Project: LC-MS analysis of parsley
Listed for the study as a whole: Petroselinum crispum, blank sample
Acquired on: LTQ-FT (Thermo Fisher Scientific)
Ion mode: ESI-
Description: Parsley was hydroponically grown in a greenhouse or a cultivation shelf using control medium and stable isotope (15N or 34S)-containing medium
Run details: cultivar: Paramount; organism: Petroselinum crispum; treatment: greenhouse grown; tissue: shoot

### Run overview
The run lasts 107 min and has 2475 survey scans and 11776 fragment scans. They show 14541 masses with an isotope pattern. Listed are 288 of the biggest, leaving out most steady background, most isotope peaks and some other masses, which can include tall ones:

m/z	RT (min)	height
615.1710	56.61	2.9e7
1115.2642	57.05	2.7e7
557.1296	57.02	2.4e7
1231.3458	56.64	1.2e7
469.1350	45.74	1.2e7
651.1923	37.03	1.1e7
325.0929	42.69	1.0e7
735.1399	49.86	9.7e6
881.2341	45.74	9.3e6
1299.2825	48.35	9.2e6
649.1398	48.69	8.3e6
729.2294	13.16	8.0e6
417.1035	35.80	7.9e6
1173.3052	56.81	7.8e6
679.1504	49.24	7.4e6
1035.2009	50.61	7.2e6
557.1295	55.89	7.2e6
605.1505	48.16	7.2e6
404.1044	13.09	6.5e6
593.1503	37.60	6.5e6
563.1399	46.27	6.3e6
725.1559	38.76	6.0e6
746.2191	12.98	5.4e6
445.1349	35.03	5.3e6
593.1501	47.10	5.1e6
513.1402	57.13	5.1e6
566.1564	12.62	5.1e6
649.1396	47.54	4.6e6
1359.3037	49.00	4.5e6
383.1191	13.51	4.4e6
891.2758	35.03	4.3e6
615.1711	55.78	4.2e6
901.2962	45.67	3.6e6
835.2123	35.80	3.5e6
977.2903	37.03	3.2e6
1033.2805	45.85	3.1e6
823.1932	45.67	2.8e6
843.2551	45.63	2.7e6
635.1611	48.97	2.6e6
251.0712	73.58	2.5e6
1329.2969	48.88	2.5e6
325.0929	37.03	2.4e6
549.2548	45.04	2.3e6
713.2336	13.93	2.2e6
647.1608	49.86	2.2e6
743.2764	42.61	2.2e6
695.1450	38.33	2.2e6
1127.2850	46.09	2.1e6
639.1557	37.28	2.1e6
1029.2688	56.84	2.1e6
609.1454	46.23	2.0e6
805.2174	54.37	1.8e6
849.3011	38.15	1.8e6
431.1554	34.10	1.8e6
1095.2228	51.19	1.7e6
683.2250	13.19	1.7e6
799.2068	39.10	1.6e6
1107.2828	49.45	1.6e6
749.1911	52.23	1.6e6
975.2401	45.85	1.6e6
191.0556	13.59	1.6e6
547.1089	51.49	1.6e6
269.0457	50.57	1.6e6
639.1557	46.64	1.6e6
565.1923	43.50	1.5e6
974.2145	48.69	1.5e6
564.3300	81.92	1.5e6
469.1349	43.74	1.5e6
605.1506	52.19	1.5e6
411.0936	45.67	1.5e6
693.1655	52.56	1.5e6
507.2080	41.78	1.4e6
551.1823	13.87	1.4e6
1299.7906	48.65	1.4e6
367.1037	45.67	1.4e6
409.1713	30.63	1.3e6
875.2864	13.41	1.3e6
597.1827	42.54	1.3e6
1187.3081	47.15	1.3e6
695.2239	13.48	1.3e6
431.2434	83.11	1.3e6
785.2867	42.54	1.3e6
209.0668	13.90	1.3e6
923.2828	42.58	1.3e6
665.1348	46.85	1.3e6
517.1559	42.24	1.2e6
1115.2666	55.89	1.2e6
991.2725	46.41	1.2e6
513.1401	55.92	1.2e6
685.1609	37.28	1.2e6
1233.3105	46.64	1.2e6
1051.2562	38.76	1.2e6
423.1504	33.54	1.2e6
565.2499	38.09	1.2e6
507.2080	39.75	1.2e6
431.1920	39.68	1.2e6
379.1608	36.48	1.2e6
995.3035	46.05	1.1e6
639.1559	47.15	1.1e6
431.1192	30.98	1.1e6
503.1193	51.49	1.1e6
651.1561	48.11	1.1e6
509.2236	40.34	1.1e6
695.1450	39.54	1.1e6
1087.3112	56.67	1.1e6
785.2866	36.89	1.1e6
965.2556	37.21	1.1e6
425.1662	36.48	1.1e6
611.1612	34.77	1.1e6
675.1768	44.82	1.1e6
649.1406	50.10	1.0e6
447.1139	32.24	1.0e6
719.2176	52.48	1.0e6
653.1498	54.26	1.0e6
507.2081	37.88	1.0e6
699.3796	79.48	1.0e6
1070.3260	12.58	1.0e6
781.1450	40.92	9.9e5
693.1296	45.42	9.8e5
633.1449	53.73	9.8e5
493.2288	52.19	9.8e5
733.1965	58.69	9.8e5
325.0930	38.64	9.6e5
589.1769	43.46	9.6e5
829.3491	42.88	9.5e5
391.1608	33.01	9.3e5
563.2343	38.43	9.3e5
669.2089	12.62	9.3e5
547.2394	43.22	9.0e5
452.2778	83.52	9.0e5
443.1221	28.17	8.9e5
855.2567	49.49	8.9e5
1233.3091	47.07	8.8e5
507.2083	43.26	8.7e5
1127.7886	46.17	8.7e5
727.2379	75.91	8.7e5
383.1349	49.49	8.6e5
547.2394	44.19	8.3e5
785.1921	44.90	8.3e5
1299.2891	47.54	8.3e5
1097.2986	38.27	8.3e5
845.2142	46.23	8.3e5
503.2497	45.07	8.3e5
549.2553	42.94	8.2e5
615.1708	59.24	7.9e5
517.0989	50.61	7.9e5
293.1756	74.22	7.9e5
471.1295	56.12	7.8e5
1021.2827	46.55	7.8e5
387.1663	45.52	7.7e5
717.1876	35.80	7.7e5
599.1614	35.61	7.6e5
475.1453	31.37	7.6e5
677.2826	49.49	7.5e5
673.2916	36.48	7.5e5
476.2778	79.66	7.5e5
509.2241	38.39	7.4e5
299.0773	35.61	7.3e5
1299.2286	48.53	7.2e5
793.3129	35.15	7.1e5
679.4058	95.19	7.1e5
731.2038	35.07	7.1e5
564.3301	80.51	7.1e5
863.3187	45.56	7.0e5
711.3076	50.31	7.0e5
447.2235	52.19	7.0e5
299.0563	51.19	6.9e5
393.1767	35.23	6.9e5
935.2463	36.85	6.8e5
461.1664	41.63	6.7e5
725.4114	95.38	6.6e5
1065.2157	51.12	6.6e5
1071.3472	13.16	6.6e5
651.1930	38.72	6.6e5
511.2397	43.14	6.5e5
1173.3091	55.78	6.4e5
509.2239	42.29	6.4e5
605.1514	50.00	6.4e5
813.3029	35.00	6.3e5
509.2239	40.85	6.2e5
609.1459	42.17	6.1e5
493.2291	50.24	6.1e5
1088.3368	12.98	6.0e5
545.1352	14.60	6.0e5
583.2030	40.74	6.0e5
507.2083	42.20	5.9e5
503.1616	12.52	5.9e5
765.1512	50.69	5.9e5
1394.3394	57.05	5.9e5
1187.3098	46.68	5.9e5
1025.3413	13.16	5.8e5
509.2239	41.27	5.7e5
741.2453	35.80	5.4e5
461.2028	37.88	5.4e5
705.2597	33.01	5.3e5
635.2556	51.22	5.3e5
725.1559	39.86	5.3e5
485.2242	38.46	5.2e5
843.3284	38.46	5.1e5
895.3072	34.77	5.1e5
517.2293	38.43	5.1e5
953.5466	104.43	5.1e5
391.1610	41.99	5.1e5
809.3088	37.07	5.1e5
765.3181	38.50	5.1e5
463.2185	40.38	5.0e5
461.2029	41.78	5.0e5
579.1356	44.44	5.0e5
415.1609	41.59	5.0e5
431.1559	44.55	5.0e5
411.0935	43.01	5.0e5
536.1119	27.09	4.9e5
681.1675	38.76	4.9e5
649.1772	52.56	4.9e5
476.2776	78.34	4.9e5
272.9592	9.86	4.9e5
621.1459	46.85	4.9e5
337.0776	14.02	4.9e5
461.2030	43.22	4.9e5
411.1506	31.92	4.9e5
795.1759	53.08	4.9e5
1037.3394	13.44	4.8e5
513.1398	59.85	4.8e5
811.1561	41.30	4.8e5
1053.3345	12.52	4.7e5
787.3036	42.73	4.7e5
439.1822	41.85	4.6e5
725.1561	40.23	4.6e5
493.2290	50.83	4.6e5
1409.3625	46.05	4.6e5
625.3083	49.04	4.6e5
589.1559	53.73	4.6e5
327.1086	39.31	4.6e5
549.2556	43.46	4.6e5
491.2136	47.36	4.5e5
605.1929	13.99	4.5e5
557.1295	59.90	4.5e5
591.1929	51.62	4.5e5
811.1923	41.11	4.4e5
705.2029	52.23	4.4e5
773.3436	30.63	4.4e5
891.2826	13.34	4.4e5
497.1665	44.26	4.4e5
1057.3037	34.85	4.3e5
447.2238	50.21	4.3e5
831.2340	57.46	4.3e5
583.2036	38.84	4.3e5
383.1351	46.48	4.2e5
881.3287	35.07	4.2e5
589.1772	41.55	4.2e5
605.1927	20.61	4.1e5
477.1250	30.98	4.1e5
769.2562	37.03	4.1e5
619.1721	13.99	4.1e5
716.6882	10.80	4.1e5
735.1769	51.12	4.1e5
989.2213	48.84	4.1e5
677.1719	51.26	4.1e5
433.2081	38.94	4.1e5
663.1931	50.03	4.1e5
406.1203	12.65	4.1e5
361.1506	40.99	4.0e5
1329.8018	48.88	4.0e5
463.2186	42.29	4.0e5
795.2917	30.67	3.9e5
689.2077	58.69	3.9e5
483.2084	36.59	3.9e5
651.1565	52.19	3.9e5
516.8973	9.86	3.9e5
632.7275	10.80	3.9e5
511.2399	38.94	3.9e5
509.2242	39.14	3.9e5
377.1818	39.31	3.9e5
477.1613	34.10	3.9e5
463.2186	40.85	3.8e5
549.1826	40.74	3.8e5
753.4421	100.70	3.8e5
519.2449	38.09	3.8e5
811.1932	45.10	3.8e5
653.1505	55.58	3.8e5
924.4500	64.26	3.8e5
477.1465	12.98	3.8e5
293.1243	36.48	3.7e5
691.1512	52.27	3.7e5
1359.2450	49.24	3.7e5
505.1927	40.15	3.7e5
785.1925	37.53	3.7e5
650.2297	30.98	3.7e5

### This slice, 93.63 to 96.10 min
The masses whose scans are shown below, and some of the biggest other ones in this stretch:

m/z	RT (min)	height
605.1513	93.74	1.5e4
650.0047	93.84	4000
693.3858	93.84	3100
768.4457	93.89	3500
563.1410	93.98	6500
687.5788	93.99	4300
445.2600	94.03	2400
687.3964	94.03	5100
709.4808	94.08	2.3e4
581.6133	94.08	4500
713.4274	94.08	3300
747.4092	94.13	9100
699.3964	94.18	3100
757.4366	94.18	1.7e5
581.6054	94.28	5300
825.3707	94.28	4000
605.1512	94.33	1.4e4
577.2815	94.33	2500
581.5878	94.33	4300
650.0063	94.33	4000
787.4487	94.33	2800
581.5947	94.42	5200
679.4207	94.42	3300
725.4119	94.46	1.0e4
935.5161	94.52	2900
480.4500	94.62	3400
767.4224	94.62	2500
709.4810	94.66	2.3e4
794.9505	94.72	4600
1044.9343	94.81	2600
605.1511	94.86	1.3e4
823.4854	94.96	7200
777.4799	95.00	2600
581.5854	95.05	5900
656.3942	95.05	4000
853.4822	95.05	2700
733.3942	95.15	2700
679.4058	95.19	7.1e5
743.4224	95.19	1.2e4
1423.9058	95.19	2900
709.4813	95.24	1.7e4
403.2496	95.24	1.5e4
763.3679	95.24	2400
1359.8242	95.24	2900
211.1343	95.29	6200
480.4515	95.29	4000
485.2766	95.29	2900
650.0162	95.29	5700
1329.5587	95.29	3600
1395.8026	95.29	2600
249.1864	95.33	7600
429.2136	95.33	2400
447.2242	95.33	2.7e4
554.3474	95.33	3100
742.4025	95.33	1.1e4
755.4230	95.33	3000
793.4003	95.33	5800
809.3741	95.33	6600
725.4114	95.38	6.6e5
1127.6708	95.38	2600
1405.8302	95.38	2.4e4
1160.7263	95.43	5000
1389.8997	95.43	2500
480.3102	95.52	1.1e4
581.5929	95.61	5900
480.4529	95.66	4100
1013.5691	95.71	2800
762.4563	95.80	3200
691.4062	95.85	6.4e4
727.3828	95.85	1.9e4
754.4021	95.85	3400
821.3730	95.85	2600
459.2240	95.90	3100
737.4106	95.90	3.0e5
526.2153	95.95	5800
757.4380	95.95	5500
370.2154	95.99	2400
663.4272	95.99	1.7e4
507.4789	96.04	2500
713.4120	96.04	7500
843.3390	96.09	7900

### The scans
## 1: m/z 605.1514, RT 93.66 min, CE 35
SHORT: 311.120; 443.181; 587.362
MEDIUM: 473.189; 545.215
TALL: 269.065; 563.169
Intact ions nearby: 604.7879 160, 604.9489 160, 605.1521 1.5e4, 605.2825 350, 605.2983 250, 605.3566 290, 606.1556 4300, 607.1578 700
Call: Tentative composition C28H29O15-. A better scan would help confirm this. Much of the strong signal is not assigned to this ion.

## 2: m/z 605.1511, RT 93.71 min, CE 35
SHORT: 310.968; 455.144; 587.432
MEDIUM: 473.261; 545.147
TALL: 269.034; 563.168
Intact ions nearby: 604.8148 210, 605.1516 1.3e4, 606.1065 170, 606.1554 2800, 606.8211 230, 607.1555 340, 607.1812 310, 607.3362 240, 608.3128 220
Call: Tentative composition C28H29O15-. A better scan would help confirm this. Much of the strong signal is not assigned to this ion.

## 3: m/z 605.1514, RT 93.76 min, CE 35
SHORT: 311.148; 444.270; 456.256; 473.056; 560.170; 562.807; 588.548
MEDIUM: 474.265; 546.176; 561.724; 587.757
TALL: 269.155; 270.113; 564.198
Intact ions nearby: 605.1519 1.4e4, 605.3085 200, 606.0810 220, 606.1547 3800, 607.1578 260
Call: Tentative composition C28H29O15-. A better scan would help confirm this. Much of the strong signal is not assigned to this ion.

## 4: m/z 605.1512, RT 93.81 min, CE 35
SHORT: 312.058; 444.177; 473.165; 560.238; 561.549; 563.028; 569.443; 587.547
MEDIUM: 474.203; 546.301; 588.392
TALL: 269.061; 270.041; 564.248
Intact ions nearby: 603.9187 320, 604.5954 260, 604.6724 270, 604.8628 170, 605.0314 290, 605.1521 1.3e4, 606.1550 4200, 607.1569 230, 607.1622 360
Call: Tentative composition C28H29O15-. Much of the strong signal is not assigned to this ion.

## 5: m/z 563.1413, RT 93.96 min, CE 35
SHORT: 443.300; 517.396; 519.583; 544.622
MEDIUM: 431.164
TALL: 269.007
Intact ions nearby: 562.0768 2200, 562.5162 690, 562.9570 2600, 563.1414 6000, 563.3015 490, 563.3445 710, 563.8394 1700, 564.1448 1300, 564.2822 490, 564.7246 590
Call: Tentative composition C26H27O14-. A better scan would help confirm this. The spectrum may be mixed.

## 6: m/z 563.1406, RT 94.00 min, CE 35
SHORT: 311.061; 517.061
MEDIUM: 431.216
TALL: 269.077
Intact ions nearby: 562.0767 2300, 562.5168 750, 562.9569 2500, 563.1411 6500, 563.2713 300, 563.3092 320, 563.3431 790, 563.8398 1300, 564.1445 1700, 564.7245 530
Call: Tentative composition C26H27O14-. A better scan would help confirm this. Much of the strong signal is not assigned to this ion. The spectrum may be mixed.

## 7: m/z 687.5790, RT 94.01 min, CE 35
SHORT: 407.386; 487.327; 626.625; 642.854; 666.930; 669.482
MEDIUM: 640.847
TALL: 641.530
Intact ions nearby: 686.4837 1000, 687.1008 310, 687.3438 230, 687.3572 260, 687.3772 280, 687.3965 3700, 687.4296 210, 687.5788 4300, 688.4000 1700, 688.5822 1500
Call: Likely inorganic or metal-containing ion. The spectrum may be mixed.

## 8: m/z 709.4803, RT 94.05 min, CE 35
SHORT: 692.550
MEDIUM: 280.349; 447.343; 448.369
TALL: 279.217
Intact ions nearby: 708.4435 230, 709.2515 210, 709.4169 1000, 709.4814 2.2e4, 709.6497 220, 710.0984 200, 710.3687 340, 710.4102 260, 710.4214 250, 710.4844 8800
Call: Tentative composition C40H70O8P-. A better scan would help confirm this.
Ranked candidates for C40H71O8P [M-H]-: 7% CCCCC=CCC=CCCCCCCCC(=O)OCC(COP(=O)(O)OCC)OC(=O)CCCCCCCC=CCC=CCCCCC; 4% CCCCCC=CCC=CCCCCCCCC(=O)OCC(COP(=O)(O)OC)OC(=O)CCCCCCCC=CCC=CCCCCC; 89% not listed
Fragment ions: 279.217: C14H31O5-

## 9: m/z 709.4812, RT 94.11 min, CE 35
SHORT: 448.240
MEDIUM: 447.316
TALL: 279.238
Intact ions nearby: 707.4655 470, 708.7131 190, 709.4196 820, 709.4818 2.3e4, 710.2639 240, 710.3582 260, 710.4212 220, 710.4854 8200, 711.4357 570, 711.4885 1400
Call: Tentative composition C40H70O8P-. A better scan would help confirm this. Much of the strong signal is not assigned to this ion.

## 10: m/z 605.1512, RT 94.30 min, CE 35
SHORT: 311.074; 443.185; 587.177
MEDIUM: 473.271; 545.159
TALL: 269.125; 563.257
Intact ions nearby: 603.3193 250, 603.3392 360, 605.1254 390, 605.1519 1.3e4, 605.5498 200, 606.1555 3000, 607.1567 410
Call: Tentative composition C28H29O15-. A better scan would help confirm this. Much of the strong signal is not assigned to this ion.

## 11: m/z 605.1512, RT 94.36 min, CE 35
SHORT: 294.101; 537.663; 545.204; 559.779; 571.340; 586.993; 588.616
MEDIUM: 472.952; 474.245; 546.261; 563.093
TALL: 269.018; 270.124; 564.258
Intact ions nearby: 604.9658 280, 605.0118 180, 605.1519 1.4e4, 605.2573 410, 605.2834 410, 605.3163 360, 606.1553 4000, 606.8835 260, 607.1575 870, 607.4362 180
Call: Tentative composition C28H29O15-. A better scan would help confirm this. Much of the strong signal is not assigned to this ion.

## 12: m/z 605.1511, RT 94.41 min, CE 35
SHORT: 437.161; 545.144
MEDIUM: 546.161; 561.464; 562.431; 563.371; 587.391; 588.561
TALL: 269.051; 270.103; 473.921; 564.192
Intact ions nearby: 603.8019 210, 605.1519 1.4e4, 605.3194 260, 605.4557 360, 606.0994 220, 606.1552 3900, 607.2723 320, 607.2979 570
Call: Tentative composition C28H29O15-. Much of the strong signal is not assigned to this ion.

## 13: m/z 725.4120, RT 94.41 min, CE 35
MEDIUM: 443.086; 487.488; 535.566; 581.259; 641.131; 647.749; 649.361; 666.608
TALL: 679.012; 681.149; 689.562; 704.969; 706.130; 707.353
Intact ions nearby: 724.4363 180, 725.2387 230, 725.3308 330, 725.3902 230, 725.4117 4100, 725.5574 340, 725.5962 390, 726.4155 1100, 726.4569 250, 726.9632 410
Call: Tentative composition C38H61O13-. A better scan would help confirm this. Much of the strong signal is not assigned to this ion.

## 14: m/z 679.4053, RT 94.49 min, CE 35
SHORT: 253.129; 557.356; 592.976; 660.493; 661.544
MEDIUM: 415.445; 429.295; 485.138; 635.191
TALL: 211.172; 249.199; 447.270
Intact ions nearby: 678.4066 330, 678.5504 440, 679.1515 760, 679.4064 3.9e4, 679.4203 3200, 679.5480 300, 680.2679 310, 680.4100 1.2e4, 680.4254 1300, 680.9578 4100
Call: Tentative composition C37H59O11-. This ion alone may not settle the call. Much of the strong signal is not assigned to this ion.

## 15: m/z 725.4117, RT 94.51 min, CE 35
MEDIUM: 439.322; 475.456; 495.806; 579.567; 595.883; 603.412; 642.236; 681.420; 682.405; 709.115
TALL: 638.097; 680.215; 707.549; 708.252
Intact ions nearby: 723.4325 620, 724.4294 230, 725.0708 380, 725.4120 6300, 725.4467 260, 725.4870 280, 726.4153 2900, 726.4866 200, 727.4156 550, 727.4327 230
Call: Tentative composition C38H61O13-. Much of the strong signal is not assigned to this ion.

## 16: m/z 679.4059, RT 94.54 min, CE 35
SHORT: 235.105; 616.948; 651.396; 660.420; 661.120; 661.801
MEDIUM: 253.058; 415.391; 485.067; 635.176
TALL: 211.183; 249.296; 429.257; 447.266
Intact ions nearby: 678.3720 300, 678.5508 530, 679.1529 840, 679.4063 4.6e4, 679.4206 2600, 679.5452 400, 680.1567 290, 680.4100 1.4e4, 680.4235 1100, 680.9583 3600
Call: Tentative composition C37H59O11-. This ion alone may not settle the call. Much of the strong signal is not assigned to this ion.

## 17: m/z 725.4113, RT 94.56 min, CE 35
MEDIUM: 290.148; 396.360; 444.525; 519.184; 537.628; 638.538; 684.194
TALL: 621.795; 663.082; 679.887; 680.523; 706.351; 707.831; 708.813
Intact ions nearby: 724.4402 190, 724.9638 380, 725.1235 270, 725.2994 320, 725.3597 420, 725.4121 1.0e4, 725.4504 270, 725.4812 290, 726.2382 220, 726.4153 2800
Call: Tentative composition C38H61O13-. A better scan would help confirm this. Much of the strong signal is not assigned to this ion.

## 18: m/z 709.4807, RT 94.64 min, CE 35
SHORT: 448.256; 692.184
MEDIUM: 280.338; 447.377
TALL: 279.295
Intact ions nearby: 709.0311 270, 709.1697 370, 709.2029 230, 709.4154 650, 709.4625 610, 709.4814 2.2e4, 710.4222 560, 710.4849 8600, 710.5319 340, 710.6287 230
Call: Tentative composition C40H70O8P-. A better scan would help confirm this. Much of the strong signal is not assigned to this ion.

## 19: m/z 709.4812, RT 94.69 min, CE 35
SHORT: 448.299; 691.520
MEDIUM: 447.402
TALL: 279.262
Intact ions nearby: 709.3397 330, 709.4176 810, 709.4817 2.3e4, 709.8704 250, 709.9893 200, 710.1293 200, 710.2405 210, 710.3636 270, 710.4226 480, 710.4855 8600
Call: Tentative composition C40H70O8P-. A better scan would help confirm this. Much of the strong signal is not assigned to this ion.

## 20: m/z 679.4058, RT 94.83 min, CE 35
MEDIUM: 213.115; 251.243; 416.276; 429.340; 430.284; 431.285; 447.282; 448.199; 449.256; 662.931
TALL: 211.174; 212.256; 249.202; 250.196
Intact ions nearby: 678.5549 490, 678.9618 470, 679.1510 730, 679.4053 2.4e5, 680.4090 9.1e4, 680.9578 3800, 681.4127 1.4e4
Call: Tentative composition C37H59O11-. This ion alone may not settle the call. Much of the strong signal is not assigned to this ion.

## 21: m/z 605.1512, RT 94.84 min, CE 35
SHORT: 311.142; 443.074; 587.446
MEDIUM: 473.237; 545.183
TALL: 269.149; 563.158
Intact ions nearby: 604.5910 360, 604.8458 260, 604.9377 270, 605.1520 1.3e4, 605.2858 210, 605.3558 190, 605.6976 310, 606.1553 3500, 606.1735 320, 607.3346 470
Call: Ion formula C28H29O15-; adduct and structure open. A better scan would help confirm this. Much of the strong signal is not assigned to this ion.

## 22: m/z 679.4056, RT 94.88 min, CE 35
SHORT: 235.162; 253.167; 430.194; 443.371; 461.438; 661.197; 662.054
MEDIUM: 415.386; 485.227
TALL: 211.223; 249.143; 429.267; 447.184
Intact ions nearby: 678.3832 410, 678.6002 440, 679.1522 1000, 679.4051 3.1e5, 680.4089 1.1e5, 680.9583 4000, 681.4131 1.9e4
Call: Tentative composition C37H59O11-. This ion alone may not settle the call. Much of the strong signal is not assigned to this ion.

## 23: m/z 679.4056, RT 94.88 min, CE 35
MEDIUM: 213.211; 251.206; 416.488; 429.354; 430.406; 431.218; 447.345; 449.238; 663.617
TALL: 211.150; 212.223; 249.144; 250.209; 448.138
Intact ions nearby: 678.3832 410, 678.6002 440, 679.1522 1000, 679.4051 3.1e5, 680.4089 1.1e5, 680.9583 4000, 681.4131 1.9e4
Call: Tentative composition C37H59O11-. This ion alone may not settle the call. Much of the strong signal is not assigned to this ion.

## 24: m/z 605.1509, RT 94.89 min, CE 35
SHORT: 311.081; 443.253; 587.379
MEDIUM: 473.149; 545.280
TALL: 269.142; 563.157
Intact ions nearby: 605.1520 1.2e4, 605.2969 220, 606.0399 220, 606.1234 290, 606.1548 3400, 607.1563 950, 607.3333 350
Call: Ion formula C28H29O15-; adduct and structure open. A better scan would help confirm this. Much of the strong signal is not assigned to this ion.

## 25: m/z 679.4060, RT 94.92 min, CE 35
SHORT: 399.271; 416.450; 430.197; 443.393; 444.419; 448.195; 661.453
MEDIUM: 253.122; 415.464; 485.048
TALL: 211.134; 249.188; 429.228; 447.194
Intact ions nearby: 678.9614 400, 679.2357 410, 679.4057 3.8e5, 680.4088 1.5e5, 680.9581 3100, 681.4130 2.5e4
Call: Tentative composition C37H59O11-. This ion alone may not settle the call.

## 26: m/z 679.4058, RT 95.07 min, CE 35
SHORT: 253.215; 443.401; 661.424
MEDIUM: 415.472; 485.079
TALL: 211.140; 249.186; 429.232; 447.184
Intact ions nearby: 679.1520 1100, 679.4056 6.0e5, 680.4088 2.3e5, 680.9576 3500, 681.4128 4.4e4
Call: Tentative composition C37H59O11-. This ion alone may not settle the call.

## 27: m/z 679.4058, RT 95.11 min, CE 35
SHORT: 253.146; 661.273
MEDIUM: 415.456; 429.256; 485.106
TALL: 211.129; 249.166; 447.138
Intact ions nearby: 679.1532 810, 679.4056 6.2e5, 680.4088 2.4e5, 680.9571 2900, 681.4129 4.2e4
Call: Tentative composition C37H59O11-. This ion alone may not settle the call. Much of the strong signal is not assigned to this ion.

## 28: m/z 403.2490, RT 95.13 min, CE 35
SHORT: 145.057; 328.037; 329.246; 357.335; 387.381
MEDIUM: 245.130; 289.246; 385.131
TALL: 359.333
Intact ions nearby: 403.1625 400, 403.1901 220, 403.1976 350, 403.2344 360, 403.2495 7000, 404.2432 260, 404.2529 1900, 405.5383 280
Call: Tentative composition C24H35O5-. A better scan would help confirm this. Much of the strong signal is not assigned to this ion.

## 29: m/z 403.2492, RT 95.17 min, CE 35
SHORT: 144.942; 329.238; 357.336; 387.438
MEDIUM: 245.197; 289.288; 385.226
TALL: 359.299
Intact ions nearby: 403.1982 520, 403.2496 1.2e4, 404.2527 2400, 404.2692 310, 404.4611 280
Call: Tentative composition C24H35O5-. A better scan would help confirm this. Much of the strong signal is not assigned to this ion.

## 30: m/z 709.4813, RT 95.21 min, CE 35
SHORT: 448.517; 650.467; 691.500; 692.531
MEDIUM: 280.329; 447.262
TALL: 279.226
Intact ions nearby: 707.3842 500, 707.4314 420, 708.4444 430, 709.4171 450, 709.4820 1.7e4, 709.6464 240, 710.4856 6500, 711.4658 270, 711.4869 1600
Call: Tentative composition C40H70O8P-. A better scan would help confirm this.

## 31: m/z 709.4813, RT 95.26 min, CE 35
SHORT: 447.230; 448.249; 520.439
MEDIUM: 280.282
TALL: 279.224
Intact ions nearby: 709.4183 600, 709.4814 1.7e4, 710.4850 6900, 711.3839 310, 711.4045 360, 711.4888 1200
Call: C40H70O8P-; most likely C40H71O8P as [M-H]-. No structure assigned. Likely class: Glycerophospholipids. A better scan would help confirm this.

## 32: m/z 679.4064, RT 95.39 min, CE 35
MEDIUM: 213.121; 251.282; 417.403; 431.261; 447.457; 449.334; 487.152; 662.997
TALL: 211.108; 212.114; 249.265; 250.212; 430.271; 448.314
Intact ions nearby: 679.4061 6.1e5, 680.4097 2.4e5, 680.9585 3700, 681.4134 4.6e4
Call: Tentative composition C37H59O11-. A better scan would help confirm this. Much of the strong signal is not assigned to this ion.

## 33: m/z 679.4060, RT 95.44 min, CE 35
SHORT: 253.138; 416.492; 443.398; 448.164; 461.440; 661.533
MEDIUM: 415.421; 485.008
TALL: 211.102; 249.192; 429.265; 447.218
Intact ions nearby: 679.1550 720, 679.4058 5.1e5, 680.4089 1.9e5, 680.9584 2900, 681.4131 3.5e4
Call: Tentative composition C37H59O11-. A better scan would help confirm this. Much of the strong signal is not assigned to this ion.

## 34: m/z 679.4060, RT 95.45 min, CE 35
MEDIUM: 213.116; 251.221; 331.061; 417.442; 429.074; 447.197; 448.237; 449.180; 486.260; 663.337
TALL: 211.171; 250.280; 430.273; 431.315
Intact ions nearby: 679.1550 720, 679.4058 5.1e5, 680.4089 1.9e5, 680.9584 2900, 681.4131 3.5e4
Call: Tentative composition C37H59O11-.

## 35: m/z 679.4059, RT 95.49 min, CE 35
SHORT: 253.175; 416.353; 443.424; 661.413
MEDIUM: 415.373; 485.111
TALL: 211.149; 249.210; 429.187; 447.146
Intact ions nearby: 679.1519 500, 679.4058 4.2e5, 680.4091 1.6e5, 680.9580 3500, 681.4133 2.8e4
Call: Tentative composition C37H59O11-. A better scan would help confirm this.

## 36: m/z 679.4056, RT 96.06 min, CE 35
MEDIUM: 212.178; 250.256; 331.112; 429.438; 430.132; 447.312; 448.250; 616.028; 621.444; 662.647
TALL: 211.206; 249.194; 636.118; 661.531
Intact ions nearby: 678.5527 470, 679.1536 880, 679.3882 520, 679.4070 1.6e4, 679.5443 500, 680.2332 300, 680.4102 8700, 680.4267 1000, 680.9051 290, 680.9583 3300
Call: Tentative composition C37H59O11-. Much of the strong signal is not assigned to this ion.

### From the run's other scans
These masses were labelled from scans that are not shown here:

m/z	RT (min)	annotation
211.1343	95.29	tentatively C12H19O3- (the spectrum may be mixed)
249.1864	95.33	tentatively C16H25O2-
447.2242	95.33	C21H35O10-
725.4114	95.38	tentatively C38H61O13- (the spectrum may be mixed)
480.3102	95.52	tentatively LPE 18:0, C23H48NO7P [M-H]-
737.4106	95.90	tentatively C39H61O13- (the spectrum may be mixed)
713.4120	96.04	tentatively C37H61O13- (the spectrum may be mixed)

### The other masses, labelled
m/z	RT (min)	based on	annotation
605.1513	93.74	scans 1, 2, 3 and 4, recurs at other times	tentatively C28H29O15- (the spectrum may be mixed) (perhaps background, or a peak's tail)
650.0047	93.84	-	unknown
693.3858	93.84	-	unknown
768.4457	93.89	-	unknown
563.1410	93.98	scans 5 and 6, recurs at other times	tentatively C26H27O14- (the spectrum may be mixed) (perhaps background, or a peak's tail)
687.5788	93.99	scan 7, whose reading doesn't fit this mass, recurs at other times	unknown (perhaps background, or a peak's tail)
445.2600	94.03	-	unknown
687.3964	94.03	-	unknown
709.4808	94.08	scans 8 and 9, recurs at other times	tentatively C40H70O8P- (perhaps background, or a peak's tail)
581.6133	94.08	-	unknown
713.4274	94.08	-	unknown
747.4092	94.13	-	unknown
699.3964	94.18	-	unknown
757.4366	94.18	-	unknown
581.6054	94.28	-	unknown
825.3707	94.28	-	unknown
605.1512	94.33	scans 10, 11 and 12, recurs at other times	tentatively C28H29O15- (the spectrum may be mixed) (perhaps background, or a peak's tail)
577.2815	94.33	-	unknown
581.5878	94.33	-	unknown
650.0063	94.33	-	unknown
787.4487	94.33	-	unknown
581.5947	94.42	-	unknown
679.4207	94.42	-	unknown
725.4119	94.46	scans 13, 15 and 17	tentatively C38H61O13- (the spectrum may be mixed)
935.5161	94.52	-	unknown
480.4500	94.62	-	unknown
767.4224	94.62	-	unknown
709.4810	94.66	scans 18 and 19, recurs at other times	tentatively C40H70O8P- (the spectrum may be mixed) (perhaps background, or a peak's tail)
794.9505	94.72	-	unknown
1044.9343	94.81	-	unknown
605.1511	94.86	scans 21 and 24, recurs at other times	probably C28H29O15- (the spectrum may be mixed) (perhaps background, or a peak's tail)
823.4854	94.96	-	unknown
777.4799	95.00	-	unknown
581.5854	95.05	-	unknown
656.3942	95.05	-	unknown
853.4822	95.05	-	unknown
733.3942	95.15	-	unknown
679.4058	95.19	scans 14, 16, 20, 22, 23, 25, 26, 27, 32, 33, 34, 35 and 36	tentatively C37H59O11- (the spectrum may be mixed)
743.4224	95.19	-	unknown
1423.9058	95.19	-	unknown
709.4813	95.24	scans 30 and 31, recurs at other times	probably C40H71O8P [M-H]- (perhaps background, or a peak's tail)
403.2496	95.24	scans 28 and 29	tentatively C24H35O5- (the spectrum may be mixed)
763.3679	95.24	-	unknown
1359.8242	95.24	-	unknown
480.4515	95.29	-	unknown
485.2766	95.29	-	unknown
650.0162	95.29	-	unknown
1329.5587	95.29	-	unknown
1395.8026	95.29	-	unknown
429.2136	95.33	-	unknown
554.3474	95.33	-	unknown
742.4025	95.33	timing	probably [M+NO3]- of the molecule that gives 725.4114 (tentatively C37H60O11)
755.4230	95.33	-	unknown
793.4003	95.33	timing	probably [M+HCOO+HCOONa]- of the molecule that gives 725.4114 (tentatively C37H60O11)
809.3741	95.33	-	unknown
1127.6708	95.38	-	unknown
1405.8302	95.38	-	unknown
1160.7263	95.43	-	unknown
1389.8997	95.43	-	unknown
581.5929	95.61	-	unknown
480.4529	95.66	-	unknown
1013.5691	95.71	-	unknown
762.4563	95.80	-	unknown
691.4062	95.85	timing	probably [M-H]- of the molecule that gives 737.4106 (tentatively C38H60O11)
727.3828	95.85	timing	probably [M+Cl]- of the molecule that gives 737.4106 (tentatively C38H60O11)
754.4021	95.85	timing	probably [M+NO3]- of the molecule that gives 737.4106 (tentatively C38H60O11)
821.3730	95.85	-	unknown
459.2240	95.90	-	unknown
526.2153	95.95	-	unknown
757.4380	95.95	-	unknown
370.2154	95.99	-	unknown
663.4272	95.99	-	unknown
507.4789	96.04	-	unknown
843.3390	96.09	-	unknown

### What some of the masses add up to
- At 95.38 min, 3 masses probably come from one molecule, C37H60O11: 725.4114 [M+HCOO]-, 742.4025 [M+NO3]- and 793.4003 [M+HCOO+HCOONa]-.
- At 95.90 min, 4 masses probably come from one molecule, C38H60O11: 737.4106 [M+HCOO]-, 691.4062 [M-H]-, 727.3828 [M+Cl]- and 754.4021 [M+NO3]-.